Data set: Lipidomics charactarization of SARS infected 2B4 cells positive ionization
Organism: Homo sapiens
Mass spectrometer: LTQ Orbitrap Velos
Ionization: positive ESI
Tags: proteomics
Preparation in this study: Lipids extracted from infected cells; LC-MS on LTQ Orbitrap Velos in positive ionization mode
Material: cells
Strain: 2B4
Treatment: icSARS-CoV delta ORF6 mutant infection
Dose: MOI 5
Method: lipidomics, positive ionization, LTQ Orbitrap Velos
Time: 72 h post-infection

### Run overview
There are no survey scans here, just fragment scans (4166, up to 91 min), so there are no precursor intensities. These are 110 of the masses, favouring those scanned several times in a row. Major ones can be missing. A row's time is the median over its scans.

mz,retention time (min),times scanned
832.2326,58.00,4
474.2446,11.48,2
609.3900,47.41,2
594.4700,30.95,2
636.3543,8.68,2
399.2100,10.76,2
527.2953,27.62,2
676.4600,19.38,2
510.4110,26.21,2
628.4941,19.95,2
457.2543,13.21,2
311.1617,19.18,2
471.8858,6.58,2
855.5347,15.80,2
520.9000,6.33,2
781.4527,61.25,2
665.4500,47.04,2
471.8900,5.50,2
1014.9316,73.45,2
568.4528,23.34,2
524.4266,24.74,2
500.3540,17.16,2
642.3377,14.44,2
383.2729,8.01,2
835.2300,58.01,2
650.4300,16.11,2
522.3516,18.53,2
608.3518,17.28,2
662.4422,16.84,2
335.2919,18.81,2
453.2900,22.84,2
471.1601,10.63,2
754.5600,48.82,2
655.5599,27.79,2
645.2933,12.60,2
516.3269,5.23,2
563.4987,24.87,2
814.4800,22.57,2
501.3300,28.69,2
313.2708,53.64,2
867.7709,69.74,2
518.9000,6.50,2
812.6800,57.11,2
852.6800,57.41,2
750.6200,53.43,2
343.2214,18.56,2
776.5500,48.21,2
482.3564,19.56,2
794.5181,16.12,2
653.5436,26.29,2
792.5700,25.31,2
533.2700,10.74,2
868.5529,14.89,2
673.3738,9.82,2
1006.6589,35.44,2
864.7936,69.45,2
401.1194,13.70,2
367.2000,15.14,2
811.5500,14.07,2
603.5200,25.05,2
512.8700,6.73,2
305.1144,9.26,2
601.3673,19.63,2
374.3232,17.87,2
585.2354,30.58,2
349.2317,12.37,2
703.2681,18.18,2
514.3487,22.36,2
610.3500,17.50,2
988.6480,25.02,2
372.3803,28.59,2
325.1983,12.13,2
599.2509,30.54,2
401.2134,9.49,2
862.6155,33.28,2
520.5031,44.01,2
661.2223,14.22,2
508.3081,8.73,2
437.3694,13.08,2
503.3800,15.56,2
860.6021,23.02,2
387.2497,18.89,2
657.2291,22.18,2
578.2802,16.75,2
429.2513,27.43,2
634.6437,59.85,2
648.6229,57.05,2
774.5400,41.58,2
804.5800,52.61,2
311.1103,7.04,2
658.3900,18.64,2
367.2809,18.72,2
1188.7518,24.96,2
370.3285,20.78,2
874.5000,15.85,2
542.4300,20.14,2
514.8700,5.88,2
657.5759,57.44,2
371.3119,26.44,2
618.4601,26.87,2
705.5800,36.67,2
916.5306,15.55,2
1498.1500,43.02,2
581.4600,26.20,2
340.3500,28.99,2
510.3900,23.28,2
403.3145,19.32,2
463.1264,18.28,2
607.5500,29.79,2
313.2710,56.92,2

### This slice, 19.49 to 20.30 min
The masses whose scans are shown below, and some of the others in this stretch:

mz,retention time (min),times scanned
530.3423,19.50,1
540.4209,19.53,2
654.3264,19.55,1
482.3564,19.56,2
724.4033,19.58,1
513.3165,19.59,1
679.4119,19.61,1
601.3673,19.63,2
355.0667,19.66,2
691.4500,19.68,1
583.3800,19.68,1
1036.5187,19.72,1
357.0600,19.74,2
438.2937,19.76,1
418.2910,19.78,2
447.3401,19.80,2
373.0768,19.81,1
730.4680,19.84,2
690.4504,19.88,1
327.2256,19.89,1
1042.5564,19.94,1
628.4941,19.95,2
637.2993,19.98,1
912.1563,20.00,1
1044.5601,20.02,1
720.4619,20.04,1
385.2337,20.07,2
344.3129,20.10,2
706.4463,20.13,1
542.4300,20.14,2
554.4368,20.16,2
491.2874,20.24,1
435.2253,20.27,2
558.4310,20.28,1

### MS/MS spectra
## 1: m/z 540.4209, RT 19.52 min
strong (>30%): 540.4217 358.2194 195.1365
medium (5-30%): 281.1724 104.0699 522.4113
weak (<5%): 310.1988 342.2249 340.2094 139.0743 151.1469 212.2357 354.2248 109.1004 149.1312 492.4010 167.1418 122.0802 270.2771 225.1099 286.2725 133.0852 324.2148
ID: Tentative composition C31H58NO6+. (p = 0.67).
Peak formulas, by exact mass:
- 104.0699: C4H10NO2+
- 195.1365: C12H19O2+
- 281.1724: C16H25O4+
- 310.1988: C17H28NO4+
- 340.2094: C18H30NO5+
- 342.2249: C18H32NO5+
- 358.2194: C18H32NO6+
- 522.4113: C31H56NO5+
- 540.4217: C31H58NO6+ (precursor)

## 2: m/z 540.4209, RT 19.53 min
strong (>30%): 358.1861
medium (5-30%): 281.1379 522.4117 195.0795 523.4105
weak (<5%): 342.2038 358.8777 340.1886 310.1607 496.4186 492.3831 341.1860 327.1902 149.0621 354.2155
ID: Tentative composition C31H58NO6+. A better scan would help confirm this.

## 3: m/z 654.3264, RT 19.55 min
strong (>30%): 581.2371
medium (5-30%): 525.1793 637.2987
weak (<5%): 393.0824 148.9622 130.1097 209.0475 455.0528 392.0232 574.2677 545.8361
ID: Tentative composition C33H54NO8P2+. (p = 0.58).
Peak formulas, by exact mass:
- 581.2371: C29H43O8P2+
- 637.2987: C33H51O8P2+
Ranked candidates for C33H50O8P2 [M+NH4]+:
- CC(C)(C)c1ccc(OP2(=O)OCC3(CO2)COP(=O)(Oc2ccc(C(C)(C)C)cc2C(C)(C)C)OC3)c(C(C)(C)C)c1, p=33%
- not listed, p=67%

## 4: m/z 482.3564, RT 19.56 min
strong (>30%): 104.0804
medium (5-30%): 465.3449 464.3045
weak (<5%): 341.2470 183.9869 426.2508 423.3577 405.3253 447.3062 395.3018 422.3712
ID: The ion is C24H53NO6P+. A better scan would help confirm this. Some main peaks are unassigned, so the spectrum may be mixed.

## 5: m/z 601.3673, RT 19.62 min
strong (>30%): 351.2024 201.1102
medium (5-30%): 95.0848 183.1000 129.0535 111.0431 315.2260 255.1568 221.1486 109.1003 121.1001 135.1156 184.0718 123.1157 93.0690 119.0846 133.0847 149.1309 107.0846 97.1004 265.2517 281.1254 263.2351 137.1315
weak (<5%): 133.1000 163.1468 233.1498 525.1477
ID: Small ions: 149.1309 C11H17+, 137.1315 C10H17+, 135.1156 C10H15+, 133.0847 C6H13O3+, 129.0535 C6H9O3+, 123.1157 C9H15+, 121.1001 C9H13+, 119.0846 C9H11+, 111.0431 C6H7O2+, 109.1003 C8H13+, 107.0846 C8H11+, 97.1004 C7H13+, 95.0848 C7H11+, 93.0690 C7H9+.

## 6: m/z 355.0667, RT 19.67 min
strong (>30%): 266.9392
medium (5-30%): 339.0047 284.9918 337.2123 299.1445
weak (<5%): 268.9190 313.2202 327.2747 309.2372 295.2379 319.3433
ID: Reads as siloxane background ion. A better scan would help confirm this. (p = 0.93)

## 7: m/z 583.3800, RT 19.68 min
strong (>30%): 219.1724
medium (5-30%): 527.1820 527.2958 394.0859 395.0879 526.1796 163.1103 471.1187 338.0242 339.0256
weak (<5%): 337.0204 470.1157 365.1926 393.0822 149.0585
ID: Small ions: 163.1103 C11H15O+. Tentative formulas, best first: C32H55O9+ 0.11.

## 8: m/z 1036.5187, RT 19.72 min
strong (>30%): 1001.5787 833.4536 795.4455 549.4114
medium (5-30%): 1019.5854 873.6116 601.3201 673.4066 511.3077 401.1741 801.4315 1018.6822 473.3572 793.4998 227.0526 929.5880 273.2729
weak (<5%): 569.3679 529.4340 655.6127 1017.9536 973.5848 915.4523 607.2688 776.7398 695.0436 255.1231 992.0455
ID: Tentative composition C49H82NO22+. A better scan would help confirm this.

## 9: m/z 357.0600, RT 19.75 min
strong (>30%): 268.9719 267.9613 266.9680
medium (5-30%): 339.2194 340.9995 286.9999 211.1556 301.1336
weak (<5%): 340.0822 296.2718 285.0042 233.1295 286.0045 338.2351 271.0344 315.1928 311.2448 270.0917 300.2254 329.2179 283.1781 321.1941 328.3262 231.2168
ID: Reads as inorganic or metal-containing ion. A better scan would help confirm this. (p = 0.73)

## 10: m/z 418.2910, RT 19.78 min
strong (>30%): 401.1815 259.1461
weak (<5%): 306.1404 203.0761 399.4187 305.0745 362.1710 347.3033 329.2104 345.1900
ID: Tentative composition C25H40NO4+. A better scan would help confirm this. Some main peaks are unassigned, so the spectrum may be mixed.

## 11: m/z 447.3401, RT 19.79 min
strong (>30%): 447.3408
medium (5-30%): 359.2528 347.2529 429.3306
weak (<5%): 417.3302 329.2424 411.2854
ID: Tentative composition C26H48NaO4+. A better scan would help confirm this. (p = 0.80).
Peak formulas, by exact mass:
- 329.2424: C20H34NaO2+
- 347.2529: C20H36NaO3+
- 359.2528: C21H36NaO3+
- 417.3302: C25H46NaO3+
- 429.3306: C26H46NaO3+
- 447.3408: C26H48NaO4+ (precursor)
Ranked candidates for C26H48O4 [M+Na]+:
- DINCH, CC(C)CCCCCCOC(=O)C1CCCCC1C(=O)OCCCCCCC(C)C, p=10%
- not listed, p=90%

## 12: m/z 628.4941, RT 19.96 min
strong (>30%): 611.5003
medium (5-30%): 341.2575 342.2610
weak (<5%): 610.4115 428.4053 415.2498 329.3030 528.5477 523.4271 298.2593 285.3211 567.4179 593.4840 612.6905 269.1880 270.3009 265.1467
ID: The ion is C32H70NO10+. A better scan would help confirm this.

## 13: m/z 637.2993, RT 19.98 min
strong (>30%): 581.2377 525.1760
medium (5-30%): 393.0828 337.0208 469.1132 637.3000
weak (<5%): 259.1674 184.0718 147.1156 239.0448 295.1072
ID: Tentatively CC(C)(C)c1ccc(OP2(=O)OCC3(CO2)COP(=O)(Oc2ccc(C(C)(C)C)cc2C(C)(C)C)OC3)c(C(C)(C)C)c1 (C33H50O8P2, [M+H]+). A better scan would help confirm this. (p = 0.60).
Peak formulas, by exact mass:
- 259.1674: C17H23O2+
- 337.0208: C11H15O8P2+
- 393.0828: C15H23O8P2+
- 469.1132: C21H27O8P2+
- 525.1760: C25H35O8P2+
- 581.2377: C29H43O8P2+
- 637.3000: C33H51O8P2+ (precursor)
Ranked candidates for C33H50O8P2 [M+H]+:
- CC(C)(C)c1ccc(OP2(=O)OCC3(CO2)COP(=O)(Oc2ccc(C(C)(C)C)cc2C(C)(C)C)OC3)c(C(C)(C)C)c1, p=60%
- not listed, p=40%

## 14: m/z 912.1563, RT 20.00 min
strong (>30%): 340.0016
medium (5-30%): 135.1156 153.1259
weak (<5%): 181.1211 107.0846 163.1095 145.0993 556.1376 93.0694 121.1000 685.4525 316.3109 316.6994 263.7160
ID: Tentatively 3-Hydroxy-3-methylglutaryl-CoA, CC(O)(CC(=O)O)CC(=O)SCCNC(=O)CCNC(=O)C(O)C(C)(C)COP(=O)(O)OP(=O)(O)OCC1OC(n2cnc3c(N)ncnc32)C(O)C1OP(=O)(O)O or a related isomer (C27H44N7O20P3S, [M+H]+). (p = 0.54).
Peak formulas, by exact mass:
- 135.1156: C10H15+
Ranked candidates for C27H44N7O20P3S [M+H]+:
- 3-Hydroxy-3-methylglutaryl-CoA, CC(O)(CC(=O)O)CC(=O)SCCNC(=O)CCNC(=O)C(O)C(C)(C)COP(=O)(O)OP(=O)(O)OCC1OC(n2cnc3c(N)ncnc32)C(O)C1OP(=O)(O)O, p=38%
- not listed, p=62%

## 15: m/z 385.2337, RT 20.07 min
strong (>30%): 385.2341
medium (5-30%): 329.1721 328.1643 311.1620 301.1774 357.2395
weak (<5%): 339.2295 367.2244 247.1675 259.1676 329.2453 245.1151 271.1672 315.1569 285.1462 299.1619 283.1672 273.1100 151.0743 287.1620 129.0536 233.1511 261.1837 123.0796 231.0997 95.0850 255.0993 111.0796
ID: The ion is C24H33O4+. (p = 0.98).
Peak formulas, by exact mass:
- 95.0850: C7H11+
- 123.0796: C8H11O+
- 129.0536: C6H9O3+
- 151.0743: C9H11O2+
- 231.0997: C14H15O3+
- 233.1511: C15H21O2+
- 245.1151: C15H17O3+
- 247.1675: C16H23O2+
- 255.0993: C16H15O3+
- 259.1676: C17H23O2+
- 261.1837: C17H25O2+
- 271.1672: C18H23O2+
- 273.1100: C16H17O4+
- 283.1672: C19H23O2+
- 285.1462: C18H21O3+
- 287.1620: C18H23O3+
- 299.1619: C19H23O3+
- 301.1774: C19H25O3+
- 311.1620: C20H23O3+
- 315.1569: C19H23O4+
- 328.1643: C20H24O4+•
- 329.1721: C20H25O4+
- 329.2453: C22H33O2+
- 339.2295: C23H31O2+
- 357.2395: C23H33O3+
- 367.2244: C24H31O3+
- 385.2341: C24H33O4+ (precursor)

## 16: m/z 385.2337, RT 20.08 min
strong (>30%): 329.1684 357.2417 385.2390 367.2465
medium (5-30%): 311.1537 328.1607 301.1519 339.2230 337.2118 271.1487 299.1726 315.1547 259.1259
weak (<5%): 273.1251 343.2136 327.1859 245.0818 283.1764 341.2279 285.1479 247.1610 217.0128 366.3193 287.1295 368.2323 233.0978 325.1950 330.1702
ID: The ion is C24H33O4+. A better scan would help confirm this. Some main peaks are unassigned, so the spectrum may be mixed.

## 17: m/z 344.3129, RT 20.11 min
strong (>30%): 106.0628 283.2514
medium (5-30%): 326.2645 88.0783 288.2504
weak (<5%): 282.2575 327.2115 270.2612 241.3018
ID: Likely formula C20H41NO3 ([M+H]+, ion C20H42NO3+).

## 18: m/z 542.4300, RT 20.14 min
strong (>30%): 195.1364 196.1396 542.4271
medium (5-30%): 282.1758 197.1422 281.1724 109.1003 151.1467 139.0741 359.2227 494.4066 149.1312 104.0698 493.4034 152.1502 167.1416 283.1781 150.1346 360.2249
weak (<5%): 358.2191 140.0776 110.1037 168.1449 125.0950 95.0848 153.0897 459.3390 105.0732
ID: Small ions: 167.1416 C11H19O+, 151.1467 C11H19+, 149.1312 C11H17+, 109.1003 C8H13+, 104.0698 C4H10NO2+.

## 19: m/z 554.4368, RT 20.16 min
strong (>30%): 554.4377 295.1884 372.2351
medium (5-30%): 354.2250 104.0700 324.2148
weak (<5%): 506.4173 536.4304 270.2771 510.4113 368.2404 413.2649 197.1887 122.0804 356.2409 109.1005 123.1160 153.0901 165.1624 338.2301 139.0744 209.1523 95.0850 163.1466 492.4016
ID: Tentative composition C32H60NO6+. A better scan would help confirm this. (p = 0.68).
Peak formulas, by exact mass:
- 104.0700: C4H10NO2+
- 295.1884: C17H27O4+
- 324.2148: C18H30NO4+
- 354.2250: C19H32NO5+
- 372.2351: C19H34NO6+
- 506.4173: C31H56NO4+
- 554.4377: C32H60NO6+ (precursor)

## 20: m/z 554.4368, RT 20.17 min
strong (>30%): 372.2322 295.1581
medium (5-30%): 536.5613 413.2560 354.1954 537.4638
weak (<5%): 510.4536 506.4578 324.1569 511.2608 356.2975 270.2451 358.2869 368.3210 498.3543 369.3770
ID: The ion is C32H60NO6+. A better scan would help confirm this.

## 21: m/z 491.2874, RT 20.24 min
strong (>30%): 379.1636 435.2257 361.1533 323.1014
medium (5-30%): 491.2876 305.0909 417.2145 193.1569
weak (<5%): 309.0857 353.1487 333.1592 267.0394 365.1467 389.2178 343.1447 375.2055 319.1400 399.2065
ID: Likely formula C28H43O5P ([M+H]+, ion C28H44O5P+). (p = 0.85).
Peak formulas, by exact mass:
- 193.1569: C13H21O+
- 305.0909: C16H18O4P+
- 323.1014: C16H20O5P+
- 361.1533: C20H26O4P+
- 379.1636: C20H28O5P+
- 417.2145: C24H34O4P+
- 435.2257: C24H36O5P+
- 491.2876: C28H44O5P+ (precursor)

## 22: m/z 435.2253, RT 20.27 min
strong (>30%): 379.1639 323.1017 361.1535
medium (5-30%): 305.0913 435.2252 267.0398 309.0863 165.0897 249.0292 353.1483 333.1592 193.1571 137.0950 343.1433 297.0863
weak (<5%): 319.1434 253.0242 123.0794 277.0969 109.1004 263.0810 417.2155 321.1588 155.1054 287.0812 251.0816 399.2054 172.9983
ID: Mass differences fit C4H8 to 379.1639. Tentative formulas, best first: C24H36O5P+ 0.59. The first would be C24H35O5P as [M+H]+. If C24H36O5P+: assigned product ions: 379.1639 C20H28O5P+, 361.1535 C20H26O4P+, 353.1483 C18H26O5P+, 333.1592 C19H26O3P+, 323.1017 C16H20O5P+, 319.1434 C18H24O3P+, 309.0863 C15H18O5P+, 305.0913 C16H18O4P+, 297.0863 C14H18O5P+, 277.0969 C15H18O3P+, 267.0398 C12H12O5P+, 253.0242 C11H10O5P+, 249.0292 C12H10O4P+, 193.1571 C13H21O+, 165.0897 C10H13O2+, 137.0950 C9H13O+, 123.0794 C8H11O+.

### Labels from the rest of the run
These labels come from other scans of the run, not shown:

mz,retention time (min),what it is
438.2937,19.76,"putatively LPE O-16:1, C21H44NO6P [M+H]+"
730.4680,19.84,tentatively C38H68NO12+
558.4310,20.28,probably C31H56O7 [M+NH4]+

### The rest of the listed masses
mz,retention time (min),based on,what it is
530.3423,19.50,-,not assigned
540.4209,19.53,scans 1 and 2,tentatively C31H58NO6+
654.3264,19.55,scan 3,tentatively C33H54NO8P2+
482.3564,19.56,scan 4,probably C24H53NO6P+ (the spectrum may be mixed)
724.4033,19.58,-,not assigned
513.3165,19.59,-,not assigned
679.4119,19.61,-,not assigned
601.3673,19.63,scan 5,not assigned
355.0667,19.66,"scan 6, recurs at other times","probably a siloxane background ion (perhaps background, or a peak's tail)"
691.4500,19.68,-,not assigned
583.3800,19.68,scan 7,not assigned
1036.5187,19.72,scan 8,tentatively C49H82NO22+
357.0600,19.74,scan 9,probably an inorganic or metal-containing ion
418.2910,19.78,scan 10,tentatively C25H40NO4+ (the spectrum may be mixed)
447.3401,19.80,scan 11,tentatively C26H48NaO4+
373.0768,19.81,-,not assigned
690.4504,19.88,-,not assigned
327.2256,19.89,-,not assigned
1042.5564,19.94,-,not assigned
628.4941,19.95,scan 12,probably C32H70NO10+
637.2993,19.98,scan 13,"tentatively CC(C)(C)c1ccc(OP2(=O)OCC3(CO2)COP(=O)(Oc2ccc(C(C)(C)C)cc2C(C)(C)C)OC3)c(C(C)(C)C)c1, C33H50O8P2 [M+H]+, usually a lab contaminant"
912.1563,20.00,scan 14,"tentatively 3-Hydroxy-3-methylglutaryl-CoA or an isomer, C27H44N7O20P3S [M+H]+"
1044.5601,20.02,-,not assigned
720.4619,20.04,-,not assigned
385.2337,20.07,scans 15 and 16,C24H33O4+
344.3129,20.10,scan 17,probably C20H41NO3 [M+H]+
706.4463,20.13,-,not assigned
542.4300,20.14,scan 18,not assigned
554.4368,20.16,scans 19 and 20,tentatively C32H60NO6+
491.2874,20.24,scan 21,probably C28H43O5P [M+H]+
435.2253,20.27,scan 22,not assigned